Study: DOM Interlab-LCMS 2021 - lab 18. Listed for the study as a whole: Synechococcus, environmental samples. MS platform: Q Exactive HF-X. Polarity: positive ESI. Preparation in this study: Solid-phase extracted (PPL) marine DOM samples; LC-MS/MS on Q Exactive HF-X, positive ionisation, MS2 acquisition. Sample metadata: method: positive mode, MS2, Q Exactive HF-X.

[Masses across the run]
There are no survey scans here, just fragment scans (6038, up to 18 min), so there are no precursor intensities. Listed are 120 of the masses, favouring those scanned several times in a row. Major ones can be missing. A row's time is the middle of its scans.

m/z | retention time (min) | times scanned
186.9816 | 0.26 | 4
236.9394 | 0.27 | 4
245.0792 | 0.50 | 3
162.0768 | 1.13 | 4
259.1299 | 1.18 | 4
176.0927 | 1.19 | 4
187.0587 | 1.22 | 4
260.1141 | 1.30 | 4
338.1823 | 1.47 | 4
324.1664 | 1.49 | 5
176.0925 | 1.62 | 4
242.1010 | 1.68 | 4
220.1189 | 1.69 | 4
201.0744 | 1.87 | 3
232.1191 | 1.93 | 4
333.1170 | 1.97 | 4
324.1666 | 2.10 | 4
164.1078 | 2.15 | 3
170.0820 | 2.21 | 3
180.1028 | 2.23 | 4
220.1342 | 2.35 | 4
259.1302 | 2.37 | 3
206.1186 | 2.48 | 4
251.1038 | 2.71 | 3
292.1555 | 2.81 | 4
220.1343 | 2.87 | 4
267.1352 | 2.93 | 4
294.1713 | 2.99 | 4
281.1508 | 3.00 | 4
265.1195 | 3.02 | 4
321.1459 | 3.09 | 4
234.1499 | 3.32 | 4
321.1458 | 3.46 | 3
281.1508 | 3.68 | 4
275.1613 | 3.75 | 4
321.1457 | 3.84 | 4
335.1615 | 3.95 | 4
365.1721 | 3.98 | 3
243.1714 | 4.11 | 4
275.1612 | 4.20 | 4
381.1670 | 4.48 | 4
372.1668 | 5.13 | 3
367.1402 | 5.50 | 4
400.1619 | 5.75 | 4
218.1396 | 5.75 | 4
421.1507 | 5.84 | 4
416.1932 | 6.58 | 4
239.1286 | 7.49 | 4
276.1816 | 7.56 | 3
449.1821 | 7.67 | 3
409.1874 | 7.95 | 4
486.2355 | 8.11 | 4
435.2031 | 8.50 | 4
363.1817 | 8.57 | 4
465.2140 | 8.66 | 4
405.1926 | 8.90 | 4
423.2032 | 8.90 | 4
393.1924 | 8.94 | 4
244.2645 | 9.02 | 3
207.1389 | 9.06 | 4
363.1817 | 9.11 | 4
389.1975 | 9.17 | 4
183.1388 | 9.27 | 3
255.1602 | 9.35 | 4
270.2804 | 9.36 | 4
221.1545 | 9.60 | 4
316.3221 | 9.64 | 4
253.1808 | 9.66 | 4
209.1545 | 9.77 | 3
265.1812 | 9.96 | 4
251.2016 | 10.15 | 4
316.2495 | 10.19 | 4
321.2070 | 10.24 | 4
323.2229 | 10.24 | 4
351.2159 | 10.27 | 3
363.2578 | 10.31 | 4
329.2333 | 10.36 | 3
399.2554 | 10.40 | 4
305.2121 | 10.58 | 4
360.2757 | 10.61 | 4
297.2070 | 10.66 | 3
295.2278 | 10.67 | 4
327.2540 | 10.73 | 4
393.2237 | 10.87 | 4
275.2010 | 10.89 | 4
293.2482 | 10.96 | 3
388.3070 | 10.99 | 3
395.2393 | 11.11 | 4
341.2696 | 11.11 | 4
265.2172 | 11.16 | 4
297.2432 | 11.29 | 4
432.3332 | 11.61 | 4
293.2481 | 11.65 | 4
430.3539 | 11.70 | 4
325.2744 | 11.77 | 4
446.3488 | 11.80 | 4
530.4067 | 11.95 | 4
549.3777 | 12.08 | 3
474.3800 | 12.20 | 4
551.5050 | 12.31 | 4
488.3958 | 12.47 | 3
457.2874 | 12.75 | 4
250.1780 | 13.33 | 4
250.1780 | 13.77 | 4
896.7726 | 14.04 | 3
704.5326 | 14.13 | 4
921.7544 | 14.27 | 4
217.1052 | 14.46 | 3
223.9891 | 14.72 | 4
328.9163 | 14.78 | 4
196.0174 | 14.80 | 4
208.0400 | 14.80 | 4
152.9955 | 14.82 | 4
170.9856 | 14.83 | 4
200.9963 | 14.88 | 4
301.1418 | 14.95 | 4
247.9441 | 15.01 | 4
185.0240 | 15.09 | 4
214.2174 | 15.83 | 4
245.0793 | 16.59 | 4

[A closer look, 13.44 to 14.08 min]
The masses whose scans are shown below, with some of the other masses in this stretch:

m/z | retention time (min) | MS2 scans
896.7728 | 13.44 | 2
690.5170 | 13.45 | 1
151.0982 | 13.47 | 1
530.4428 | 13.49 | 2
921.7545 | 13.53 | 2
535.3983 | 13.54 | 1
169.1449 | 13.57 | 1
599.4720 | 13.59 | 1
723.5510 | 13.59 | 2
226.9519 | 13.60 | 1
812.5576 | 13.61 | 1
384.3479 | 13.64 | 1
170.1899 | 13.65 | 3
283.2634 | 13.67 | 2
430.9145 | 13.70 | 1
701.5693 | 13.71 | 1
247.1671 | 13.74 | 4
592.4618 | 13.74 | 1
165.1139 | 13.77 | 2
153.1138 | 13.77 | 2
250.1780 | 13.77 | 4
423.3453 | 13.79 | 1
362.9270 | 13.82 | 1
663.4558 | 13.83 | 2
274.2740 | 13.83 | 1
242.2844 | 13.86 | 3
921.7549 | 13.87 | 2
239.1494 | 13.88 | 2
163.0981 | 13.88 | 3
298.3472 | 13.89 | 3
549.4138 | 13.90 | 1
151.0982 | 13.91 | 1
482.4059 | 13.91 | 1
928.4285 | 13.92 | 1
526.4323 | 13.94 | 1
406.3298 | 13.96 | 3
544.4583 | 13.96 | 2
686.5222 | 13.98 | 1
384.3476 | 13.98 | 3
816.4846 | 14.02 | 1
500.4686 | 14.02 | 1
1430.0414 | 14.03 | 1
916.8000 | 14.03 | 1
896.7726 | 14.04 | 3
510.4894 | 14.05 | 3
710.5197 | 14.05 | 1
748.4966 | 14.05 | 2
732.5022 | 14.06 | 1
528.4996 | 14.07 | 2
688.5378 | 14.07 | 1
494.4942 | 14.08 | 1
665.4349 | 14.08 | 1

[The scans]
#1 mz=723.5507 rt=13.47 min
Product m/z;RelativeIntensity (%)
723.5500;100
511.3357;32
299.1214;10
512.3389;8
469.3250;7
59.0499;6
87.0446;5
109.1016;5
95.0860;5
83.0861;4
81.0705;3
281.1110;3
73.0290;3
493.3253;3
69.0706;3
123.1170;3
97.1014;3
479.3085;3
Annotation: By mass alone: 123.1170 C9H15+, 109.1016 C8H13+, 97.1014 C7H13+, 95.0860 C7H11+, 87.0446 C4H7O2+, 83.0861 C6H11+, 81.0705 C6H9+, 73.0290 C3H5O2+, 69.0706 C5H9+, 59.0499 C3H7O+.

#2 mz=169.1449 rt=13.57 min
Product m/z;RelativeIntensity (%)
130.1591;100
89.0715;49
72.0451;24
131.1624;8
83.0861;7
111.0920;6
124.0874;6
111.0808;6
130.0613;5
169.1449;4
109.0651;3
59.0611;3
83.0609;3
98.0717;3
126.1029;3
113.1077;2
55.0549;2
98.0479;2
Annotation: Tentative composition C8H17N4+. This spectrum alone may not be enough to confirm it. Some main peaks are unassigned, so the spectrum may be mixed.

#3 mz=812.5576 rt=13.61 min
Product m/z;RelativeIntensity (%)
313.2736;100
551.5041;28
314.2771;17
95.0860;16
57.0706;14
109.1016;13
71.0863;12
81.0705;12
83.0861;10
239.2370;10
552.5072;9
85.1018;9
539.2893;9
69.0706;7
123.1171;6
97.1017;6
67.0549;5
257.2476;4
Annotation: The fragments point to sulfoquinovosyldiacylglycerol: SQDG 16:0_16:0, C41H78O12S, [M+NH4]+.
Annotated peaks: 57.0706 C4H9+; 67.0549 C5H7+; 69.0706 C5H9+; 71.0863 C5H11+; 81.0705 C6H9+; 83.0861 C6H11+; 85.1018 C6H13+; 95.0860 C7H11+; 97.1017 C7H13+; 109.1016 C8H13+; 123.1171 C9H15+; 239.2370 C16H31O+; 313.2736 C19H37O3+; 539.2893 C25H47O10S+; 551.5041 C35H67O4+

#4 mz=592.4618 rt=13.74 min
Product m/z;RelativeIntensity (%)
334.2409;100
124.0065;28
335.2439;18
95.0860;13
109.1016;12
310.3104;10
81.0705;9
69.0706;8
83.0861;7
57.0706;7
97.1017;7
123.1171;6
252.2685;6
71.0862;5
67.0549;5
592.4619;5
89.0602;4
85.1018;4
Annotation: Tentatively CC(C)CCCCCCCCCCCC(O)C(CS(=O)(=O)O)NC(=O)C(O)CCCCCCCCCCC(C)C or a related isomer (C32H65NO6S, [M+H]+). Likely class: Fatty Acyls.
Candidates for C32H65NO6S [M+H]+, with the chance of each: CC(C)CCCCCCCCCCCC(O)C(CS(=O)(=O)O)NC(=O)C(O)CCCCCCCCCCC(C)C: 18%; CCCCCCCCCCCCCCC(O)C(CS(=O)(=O)O)NC(=O)C(O)CCCCCCCCCCCCC: 12%; none of these: 70%
Annotated peaks: 57.0706 C4H9+; 67.0549 C5H7+; 69.0706 C5H9+; 71.0862 C5H11+; 81.0705 C6H9+; 83.0861 C6H11+; 95.0860 C7H11+; 97.1017 C7H13+; 109.1016 C8H13+; 123.1171 C9H15+; 124.0065 C2H6NO3S+; 252.2685 C17H34N+; 310.3104 C20H40NO+; 334.2409 C17H36NO3S+; 592.4619 precursor

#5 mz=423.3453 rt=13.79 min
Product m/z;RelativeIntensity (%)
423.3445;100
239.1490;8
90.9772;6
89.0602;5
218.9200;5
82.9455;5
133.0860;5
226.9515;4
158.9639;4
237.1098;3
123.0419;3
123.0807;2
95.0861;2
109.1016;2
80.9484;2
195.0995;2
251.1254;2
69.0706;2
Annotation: By mass alone: 109.1016 C8H13+, 95.0861 C7H11+, 89.0602 C4H9O2+, 69.0706 C5H9+.

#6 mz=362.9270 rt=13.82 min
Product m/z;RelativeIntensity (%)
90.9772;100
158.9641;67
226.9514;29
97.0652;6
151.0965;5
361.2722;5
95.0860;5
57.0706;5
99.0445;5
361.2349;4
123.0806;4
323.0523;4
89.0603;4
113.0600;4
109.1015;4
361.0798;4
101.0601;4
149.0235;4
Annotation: Likely salt cluster ion.

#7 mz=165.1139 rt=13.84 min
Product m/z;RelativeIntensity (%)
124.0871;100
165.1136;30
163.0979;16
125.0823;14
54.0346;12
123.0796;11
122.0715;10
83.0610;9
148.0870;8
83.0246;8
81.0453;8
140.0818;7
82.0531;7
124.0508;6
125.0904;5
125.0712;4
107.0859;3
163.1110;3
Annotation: Composition C8H13N4+; not identified further.
Annotated peaks: 54.0346 C3H4N+; 81.0453 C4H5N2+ (C4H8N2 lost); 83.0610 C4H7N2+ (C4H6N2 lost); 122.0715 C6H8N3+ (C2H5N lost); 123.0796 C6H9N3+•; 124.0871 C6H10N3+ (C2H3N lost); 125.0823 C5H9N4+ (C3H4 lost); 148.0870 C8H10N3+ (NH3 lost); 165.1136 precursor

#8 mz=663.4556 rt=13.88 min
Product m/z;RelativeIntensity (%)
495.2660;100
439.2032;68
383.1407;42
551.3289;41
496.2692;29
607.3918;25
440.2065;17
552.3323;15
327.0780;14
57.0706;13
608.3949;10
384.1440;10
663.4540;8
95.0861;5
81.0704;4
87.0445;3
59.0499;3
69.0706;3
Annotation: [M+H]+ of Tris(2,4-di-tert-butylphenyl)phosphate (C42H63O4P); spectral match. c1cc(C(C)(C)C)cc(C(C)(C)C)c1OP(=O)(Oc1ccc(C(C)(C)C)cc1C(C)(C)C)Oc1ccc(C(C)(C)C)cc1C(C)(C)C.
Annotated peaks: 327.0780 C18H16O4P+; 383.1407 C22H24O4P+; 439.2032 C26H32O4P+; 495.2660 C30H40O4P+; 551.3289 C34H48O4P+; 607.3918 C38H56O4P+ (C4H8 lost); 663.4540 precursor

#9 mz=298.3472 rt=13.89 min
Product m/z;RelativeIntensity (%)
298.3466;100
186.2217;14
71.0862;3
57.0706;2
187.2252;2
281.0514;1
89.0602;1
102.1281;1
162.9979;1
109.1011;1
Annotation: Composition C20H44N+; not identified further. Likely class: Organonitrogen compounds.
Annotated peaks: 57.0706 C4H9+; 71.0862 C5H11+; 102.1281 C6H16N+; 186.2217 C12H28N+; 298.3466 precursor

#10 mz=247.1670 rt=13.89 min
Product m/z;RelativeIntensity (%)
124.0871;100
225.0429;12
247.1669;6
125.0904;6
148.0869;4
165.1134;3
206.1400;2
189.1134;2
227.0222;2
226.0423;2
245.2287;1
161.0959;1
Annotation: Tentative composition C12H19N6+.
Annotated peaks: 124.0871 C6H10N3+; 247.1669 precursor

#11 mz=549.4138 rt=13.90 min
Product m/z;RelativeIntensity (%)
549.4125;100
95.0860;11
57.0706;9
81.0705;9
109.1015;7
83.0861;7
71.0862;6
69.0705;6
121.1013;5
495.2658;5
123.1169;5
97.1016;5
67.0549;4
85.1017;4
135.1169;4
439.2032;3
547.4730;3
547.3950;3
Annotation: C31H58NaO6+; most likely C31H58O6 as [M+Na]+. No structure assigned. This ion alone may not settle the call.
Annotated peaks: 57.0706 C4H9+; 67.0549 C5H7+; 69.0705 C5H9+; 71.0862 C5H11+; 81.0705 C6H9+; 83.0861 C6H11+; 85.1017 C6H13+; 95.0860 C7H11+; 97.1016 C7H13+; 109.1015 C8H13+; 121.1013 C9H13+; 123.1169 C9H15+; 135.1169 C10H15+; 549.4125 precursor

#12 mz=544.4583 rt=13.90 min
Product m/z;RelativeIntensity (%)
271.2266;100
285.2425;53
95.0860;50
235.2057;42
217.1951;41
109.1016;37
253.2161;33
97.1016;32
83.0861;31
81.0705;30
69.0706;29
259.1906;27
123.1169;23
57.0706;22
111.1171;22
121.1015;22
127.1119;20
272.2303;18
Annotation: Appears at about the same time as scan 11, and together they fit one molecule, C31H58O6, as [M+Na]+ there and [M+NH4]+ here. The ion is then C31H62NO6+.
Annotated peaks: 57.0706 C4H9+; 69.0706 C5H9+; 81.0705 C6H9+; 83.0861 C6H11+; 95.0860 C7H11+; 97.1016 C7H13+; 109.1016 C8H13+; 111.1171 C8H15+; 121.1015 C9H13+; 123.1169 C9H15+; 127.1119 C8H15O+; 217.1951 C16H25+; 235.2057 C16H27O+; 253.2161 C16H29O2+; 259.1906 C14H27O4+; 271.2266 C16H31O3+; 285.2425 C17H33O3+

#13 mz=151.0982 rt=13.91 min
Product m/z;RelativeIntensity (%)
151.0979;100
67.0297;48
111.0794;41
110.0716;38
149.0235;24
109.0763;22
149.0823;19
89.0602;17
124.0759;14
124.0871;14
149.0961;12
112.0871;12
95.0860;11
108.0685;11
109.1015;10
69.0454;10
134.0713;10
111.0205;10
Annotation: Composition C7H11N4+; not identified further.
Annotated peaks: 67.0297 C3H3N2+ (C4H8N2 lost); 69.0454 C3H5N2+ (C4H6N2 lost); 108.0685 C6H8N2+•; 109.0763 C6H9N2+ (CH2N2 lost); 110.0716 C5H8N3+ (C2H3N lost); 112.0871 C5H10N3+ (C2HN lost); 124.0871 C6H10N3+ (HCN lost); 134.0713 C7H8N3+ (NH3 lost); 151.0979 precursor

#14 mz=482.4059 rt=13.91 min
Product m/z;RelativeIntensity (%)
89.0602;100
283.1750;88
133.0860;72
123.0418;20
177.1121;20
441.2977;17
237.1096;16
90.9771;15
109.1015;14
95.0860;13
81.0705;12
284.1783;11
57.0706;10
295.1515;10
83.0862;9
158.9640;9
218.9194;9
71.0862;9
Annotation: C25H56NO7+; most likely C25H52O7 as [M+NH4]+. No structure assigned.
Candidates for C25H52O7 [M+NH4]+, with the chance of each: CCCCCCCCCCCCCOCCOCCOCCOCCOCCOCCO: 13%; CCCCCCCCCCCC(C)OCCOCCOCCOCCOCCOCCO (in silico): 7%; none of these: 80%
Annotated peaks: 57.0706 C4H9+; 71.0862 C5H11+; 81.0705 C6H9+; 83.0862 C6H11+; 95.0860 C7H11+; 109.1015 C8H13+; 283.1750 C12H27O7+

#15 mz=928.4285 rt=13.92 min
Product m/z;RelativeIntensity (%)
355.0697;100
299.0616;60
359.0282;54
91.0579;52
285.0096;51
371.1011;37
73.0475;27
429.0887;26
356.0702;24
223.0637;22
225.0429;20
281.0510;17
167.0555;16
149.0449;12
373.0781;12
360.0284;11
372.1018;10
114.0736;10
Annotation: No annotation.

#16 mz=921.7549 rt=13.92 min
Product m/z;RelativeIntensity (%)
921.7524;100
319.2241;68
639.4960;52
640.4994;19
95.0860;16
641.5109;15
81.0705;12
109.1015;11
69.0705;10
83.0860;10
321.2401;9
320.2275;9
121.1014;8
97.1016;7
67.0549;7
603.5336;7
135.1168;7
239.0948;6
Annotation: C57H102NaO7+; most likely C57H102O7 as [M+Na]+. No structure assigned. Likely class: Glycerolipids.
Annotated peaks: 67.0549 C5H7+; 69.0705 C5H9+; 81.0705 C6H9+; 83.0860 C6H11+; 95.0860 C7H11+; 97.1016 C7H13+; 109.1015 C8H13+; 121.1014 C9H13+; 135.1168 C10H15+; 319.2241 C18H32NaO3+; 321.2401 C18H34NaO3+; 641.5109 C39H70NaO5+; 921.7524 precursor

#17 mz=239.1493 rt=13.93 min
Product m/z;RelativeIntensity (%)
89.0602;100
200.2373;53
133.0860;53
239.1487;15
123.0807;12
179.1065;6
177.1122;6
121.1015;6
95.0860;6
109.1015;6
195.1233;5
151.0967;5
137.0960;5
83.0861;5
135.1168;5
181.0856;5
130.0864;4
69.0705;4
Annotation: Likely pentaethylene glycol, OCCOCCOCCOCCOCCO (C10H22O6, [M+H]+).
Candidates for C10H22O6 [M+H]+, with the chance of each: pentaethylene glycol, OCCOCCOCCOCCOCCO: 83%; none of these: 17%
Annotated peaks: 69.0705 C5H9+; 83.0861 C6H11+; 89.0602 C4H9O2+ from *CCOCCO; 95.0860 C7H11+; 109.1015 C8H13+; 121.1015 C9H13+; 123.0807 C8H11O+; 133.0860 C6H13O3+ from *CCOCCOCCO; 137.0960 C9H13O+; 151.0967 C6H15O4+ from *OCCOCCOCCO; 177.1122 C8H17O4+ from *CCOCCOCCOCCO; 195.1233 C8H19O5+ (C2H4O lost); 239.1487 precursor

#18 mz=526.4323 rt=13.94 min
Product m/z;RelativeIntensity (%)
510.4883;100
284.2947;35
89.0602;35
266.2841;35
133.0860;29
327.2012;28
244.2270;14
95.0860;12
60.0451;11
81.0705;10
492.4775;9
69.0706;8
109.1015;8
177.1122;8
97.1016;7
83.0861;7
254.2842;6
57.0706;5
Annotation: Tentative composition C27H60NO8+. This spectrum alone may not be enough to confirm it.
Annotated peaks: 57.0706 C4H9+; 69.0706 C5H9+; 81.0705 C6H9+; 83.0861 C6H11+; 95.0860 C7H11+; 97.1016 C7H13+; 109.1015 C8H13+; 244.2270 C14H30NO2+; 254.2842 C17H36N+; 266.2841 C18H36N+; 284.2947 C18H38NO+; 327.2012 C14H31O8+

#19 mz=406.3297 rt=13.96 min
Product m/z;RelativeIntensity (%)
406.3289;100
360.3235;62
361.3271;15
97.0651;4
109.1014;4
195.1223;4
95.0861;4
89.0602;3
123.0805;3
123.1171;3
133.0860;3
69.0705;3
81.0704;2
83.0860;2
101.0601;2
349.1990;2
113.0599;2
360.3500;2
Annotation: Composition C23H45NNaO3+; not identified further. This ion alone may not settle the call.
Annotated peaks: 69.0705 C5H9+; 95.0861 C7H11+; 97.0651 C6H9O+; 109.1014 C8H13+; 123.0805 C8H11O+; 123.1171 C9H15+; 360.3235 C22H43NNaO+ (CH2O2 lost); 406.3289 precursor

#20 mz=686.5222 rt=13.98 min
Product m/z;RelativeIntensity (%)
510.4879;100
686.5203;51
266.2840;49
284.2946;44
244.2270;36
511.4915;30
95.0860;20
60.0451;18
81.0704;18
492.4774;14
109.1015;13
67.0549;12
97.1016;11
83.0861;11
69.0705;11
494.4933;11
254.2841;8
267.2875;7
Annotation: Tentatively Alpha-Galactouronosylceramide II, CCCCCCCCCCCCCCCC(O)C(COC1OC(C(=O)O)C(O)C(O)C1O)NC(=O)C(O)CCCCCCCCCCCC or a related isomer (C38H73NO10, [M+H-H2O]+).
Candidates for C38H73NO10 [M+H-H2O]+, with the chance of each: Alpha-Galactouronosylceramide II, CCCCCCCCCCCCCCCC(O)C(COC1OC(C(=O)O)C(O)C(O)C1O)NC(=O)C(O)CCCCCCCCCCCC: 37%; none of these: 63%
Annotated peaks: 60.0451 C2H6NO+; 67.0549 C5H7+; 69.0705 C5H9+; 81.0704 C6H9+; 83.0861 C6H11+; 95.0860 C7H11+; 97.1016 C7H13+; 109.1015 C8H13+; 244.2270 C14H30NO2+; 254.2841 C17H36N+; 266.2840 C18H36N+; 284.2946 C18H38NO+; 492.4774 C32H62NO2+; 494.4933 C32H64NO2+; 510.4879 C32H64NO3+; 686.5203 precursor

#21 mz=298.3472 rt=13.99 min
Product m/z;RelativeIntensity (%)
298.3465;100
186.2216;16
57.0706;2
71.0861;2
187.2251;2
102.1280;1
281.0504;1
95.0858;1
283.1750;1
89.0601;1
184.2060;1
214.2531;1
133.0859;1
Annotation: Composition C20H44N+; not identified further. Likely class: Organonitrogen compounds.
Annotated peaks: 57.0706 C4H9+; 71.0861 C5H11+; 102.1280 C6H16N+; 186.2216 C12H28N+; 298.3465 precursor

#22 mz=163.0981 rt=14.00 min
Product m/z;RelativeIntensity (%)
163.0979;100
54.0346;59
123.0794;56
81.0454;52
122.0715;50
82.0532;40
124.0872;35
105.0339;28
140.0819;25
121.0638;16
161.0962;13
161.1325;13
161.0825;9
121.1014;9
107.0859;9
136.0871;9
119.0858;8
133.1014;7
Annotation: Composition C8H11N4+; not identified further.
Annotated peaks: 54.0346 C3H4N+; 81.0454 C4H5N2+ (C4H6N2 lost); 121.0638 C6H7N3+•; 122.0715 C6H8N3+ (C2H3N lost); 123.0794 C6H9N3+•; 124.0872 C6H10N3+ (C2HN lost); 136.0871 C7H10N3+ (HCN lost); 163.0979 precursor

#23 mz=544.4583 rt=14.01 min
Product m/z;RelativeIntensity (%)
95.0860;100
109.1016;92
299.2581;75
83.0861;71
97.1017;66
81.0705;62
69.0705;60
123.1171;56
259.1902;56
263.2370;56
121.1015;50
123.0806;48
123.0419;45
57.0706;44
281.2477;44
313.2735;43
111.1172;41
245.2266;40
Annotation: Elutes with scan 11, and the two masses fit one molecule, C31H58O6, as [M+Na]+ there and [M+NH4]+ here. So this ion is probably C31H62NO6+.
Annotated peaks: 57.0706 C4H9+; 69.0705 C5H9+; 81.0705 C6H9+; 83.0861 C6H11+; 95.0860 C7H11+; 97.1017 C7H13+; 109.1016 C8H13+; 111.1172 C8H15+; 121.1015 C9H13+; 123.0806 C8H11O+; 123.1171 C9H15+; 245.2266 C18H29+; 259.1902 C14H27O4+; 263.2370 C18H31O+; 281.2477 C18H33O2+; 299.2581 C18H35O3+; 313.2735 C19H37O3+

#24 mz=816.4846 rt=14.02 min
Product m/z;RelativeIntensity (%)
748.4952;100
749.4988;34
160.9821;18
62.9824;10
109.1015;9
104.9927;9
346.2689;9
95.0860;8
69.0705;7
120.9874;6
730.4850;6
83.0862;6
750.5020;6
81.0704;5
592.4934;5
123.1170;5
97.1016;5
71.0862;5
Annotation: By mass alone: 123.1170 C9H15+, 109.1015 C8H13+, 97.1016 C7H13+, 95.0860 C7H11+, 83.0862 C6H11+, 81.0704 C6H9+, 69.0705 C5H9+.

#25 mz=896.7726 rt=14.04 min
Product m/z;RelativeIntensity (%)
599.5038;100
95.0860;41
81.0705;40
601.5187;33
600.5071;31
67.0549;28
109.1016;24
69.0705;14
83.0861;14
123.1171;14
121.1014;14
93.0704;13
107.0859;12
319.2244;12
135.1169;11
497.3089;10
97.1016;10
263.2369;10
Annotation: Level 3: TG 54:6 | C57H98O6 | [M+NH4]+.
Annotated peaks: 67.0549 C5H7+; 69.0705 C5H9+; 81.0705 C6H9+; 83.0861 C6H11+; 93.0704 C7H9+; 95.0860 C7H11+; 97.1016 C7H13+; 107.0859 C8H11+; 109.1016 C8H13+; 121.1014 C9H13+; 123.1171 C9H15+; 135.1169 C10H15+; 263.2369 C18H31O+; 599.5038 C39H67O4+; 601.5187 C39H69O4+

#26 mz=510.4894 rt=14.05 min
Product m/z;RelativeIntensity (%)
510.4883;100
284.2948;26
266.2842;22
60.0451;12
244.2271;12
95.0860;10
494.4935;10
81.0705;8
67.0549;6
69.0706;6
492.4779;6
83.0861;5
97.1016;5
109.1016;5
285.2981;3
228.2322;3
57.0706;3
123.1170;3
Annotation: Composition C32H64NO3+; not identified further. Likely class: Sphingolipids.
Annotated peaks: 57.0706 C4H9+; 60.0451 C2H6NO+; 67.0549 C5H7+; 69.0706 C5H9+; 81.0705 C6H9+; 83.0861 C6H11+; 95.0860 C7H11+; 97.1016 C7H13+; 109.1016 C8H13+; 123.1170 C9H15+; 228.2322 C14H30NO+; 244.2271 C14H30NO2+; 266.2842 C18H36N+; 284.2948 C18H38NO+; 492.4779 C32H62NO2+ (H2O lost); 510.4883 precursor

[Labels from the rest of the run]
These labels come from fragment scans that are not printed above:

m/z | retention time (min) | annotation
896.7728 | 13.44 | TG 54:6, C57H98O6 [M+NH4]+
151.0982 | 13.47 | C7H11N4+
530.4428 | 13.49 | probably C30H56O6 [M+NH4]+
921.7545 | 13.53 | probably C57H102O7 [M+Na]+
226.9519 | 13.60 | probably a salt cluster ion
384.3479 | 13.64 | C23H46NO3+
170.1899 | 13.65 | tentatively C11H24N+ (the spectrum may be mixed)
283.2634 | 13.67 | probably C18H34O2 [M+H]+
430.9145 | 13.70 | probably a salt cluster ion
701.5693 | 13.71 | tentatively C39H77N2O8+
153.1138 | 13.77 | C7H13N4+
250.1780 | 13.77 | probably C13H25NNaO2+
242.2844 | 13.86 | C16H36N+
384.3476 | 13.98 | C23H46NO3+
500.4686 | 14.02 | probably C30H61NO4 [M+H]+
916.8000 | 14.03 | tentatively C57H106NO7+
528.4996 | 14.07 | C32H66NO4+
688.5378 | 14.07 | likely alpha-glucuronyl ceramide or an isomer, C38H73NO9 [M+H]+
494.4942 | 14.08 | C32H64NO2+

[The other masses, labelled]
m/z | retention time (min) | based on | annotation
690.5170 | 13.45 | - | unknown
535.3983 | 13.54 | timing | probably [M+Na]+ of the molecule that gives 530.4428 (C30H56O6)
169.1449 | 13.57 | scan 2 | tentatively C8H17N4+ (the spectrum may be mixed)
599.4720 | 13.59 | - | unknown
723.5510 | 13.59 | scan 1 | unknown
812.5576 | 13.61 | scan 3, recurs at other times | SQDG 16:0_16:0, C41H78O12S [M+NH4]+ (perhaps background, or a peak's tail)
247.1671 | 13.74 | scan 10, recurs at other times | tentatively C12H19N6+ (perhaps background, or a peak's tail)
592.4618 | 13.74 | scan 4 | tentatively CC(C)CCCCCCCCCCCC(O)C(CS(=O)(=O)O)NC(=O)C(O)CCCCCCCCCCC(C)C or an isomer, C32H65NO6S [M+H]+
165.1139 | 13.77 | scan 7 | C8H13N4+
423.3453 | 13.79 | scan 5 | unknown
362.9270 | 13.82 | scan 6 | probably a salt cluster ion
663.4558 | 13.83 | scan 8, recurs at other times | putatively Tris(2,4-di-tert-butylphenyl)phosphate, C42H63O4P [M+H]+, usually a lab contaminant (perhaps background, or a peak's tail)
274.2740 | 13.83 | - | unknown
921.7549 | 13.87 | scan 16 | probably C57H102O7 [M+Na]+
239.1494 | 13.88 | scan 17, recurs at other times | likely pentaethylene glycol, C10H22O6 [M+H]+, usually a lab contaminant (perhaps background, or a peak's tail)
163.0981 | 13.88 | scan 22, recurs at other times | C8H11N4+ (perhaps background, or a peak's tail)
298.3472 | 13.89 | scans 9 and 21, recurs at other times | C20H44N+ (perhaps background, or a peak's tail)
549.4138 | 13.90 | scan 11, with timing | probably [M+Na]+ of the molecule that gives 544.4583 (C31H58O6)
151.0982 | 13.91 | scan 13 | C7H11N4+
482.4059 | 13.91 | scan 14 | probably C25H52O7 [M+NH4]+
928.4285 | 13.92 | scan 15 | unknown
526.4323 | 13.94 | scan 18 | tentatively C27H60NO8+
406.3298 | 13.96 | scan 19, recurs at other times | probably C23H45NNaO3+ (perhaps background, or a peak's tail)
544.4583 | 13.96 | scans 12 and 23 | probably C31H58O6 [M+NH4]+
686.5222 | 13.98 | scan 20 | tentatively Alpha-Galactouronosylceramide II or an isomer, C38H73NO10 [M+H-H2O]+
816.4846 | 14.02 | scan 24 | unknown
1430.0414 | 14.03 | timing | probably [2M+Na]+ of the molecule that gives 686.5222 (tentatively Alpha-Galactouronosylceramide II or an isomer)
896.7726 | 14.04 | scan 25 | TG 54:6, C57H98O6 [M+NH4]+
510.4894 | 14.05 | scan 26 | C32H64NO3+
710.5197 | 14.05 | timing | probably [M+Na]+ of the molecule that gives 688.5378 (likely alpha-glucuronyl ceramide or an isomer)
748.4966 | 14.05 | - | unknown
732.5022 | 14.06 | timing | probably [M+2Na-H]+ of the molecule that gives 688.5378 (likely alpha-glucuronyl ceramide or an isomer)
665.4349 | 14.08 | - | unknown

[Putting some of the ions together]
- At 13.49 min, 2 masses probably come from one molecule, C30H56O6: 530.4428 [M+NH4]+ and 535.3983 [M+Na]+.
- At 13.96 min, 2 masses probably come from one molecule, C31H58O6: 544.4583 [M+NH4]+ and 549.4138 [M+Na]+.
- At 13.98 min, 2 masses probably come from one molecule, tentatively Alpha-Galactouronosylceramide II or an isomer (C38H73NO10): 686.5222 [M+H-H2O]+ and 1430.0414 [2M+Na]+.
- At 14.07 min, 3 masses probably come from one molecule, likely alpha-glucuronyl ceramide or an isomer (C38H73NO9): 688.5378 [M+H]+, 710.5197 [M+Na]+ and 732.5022 [M+2Na-H]+.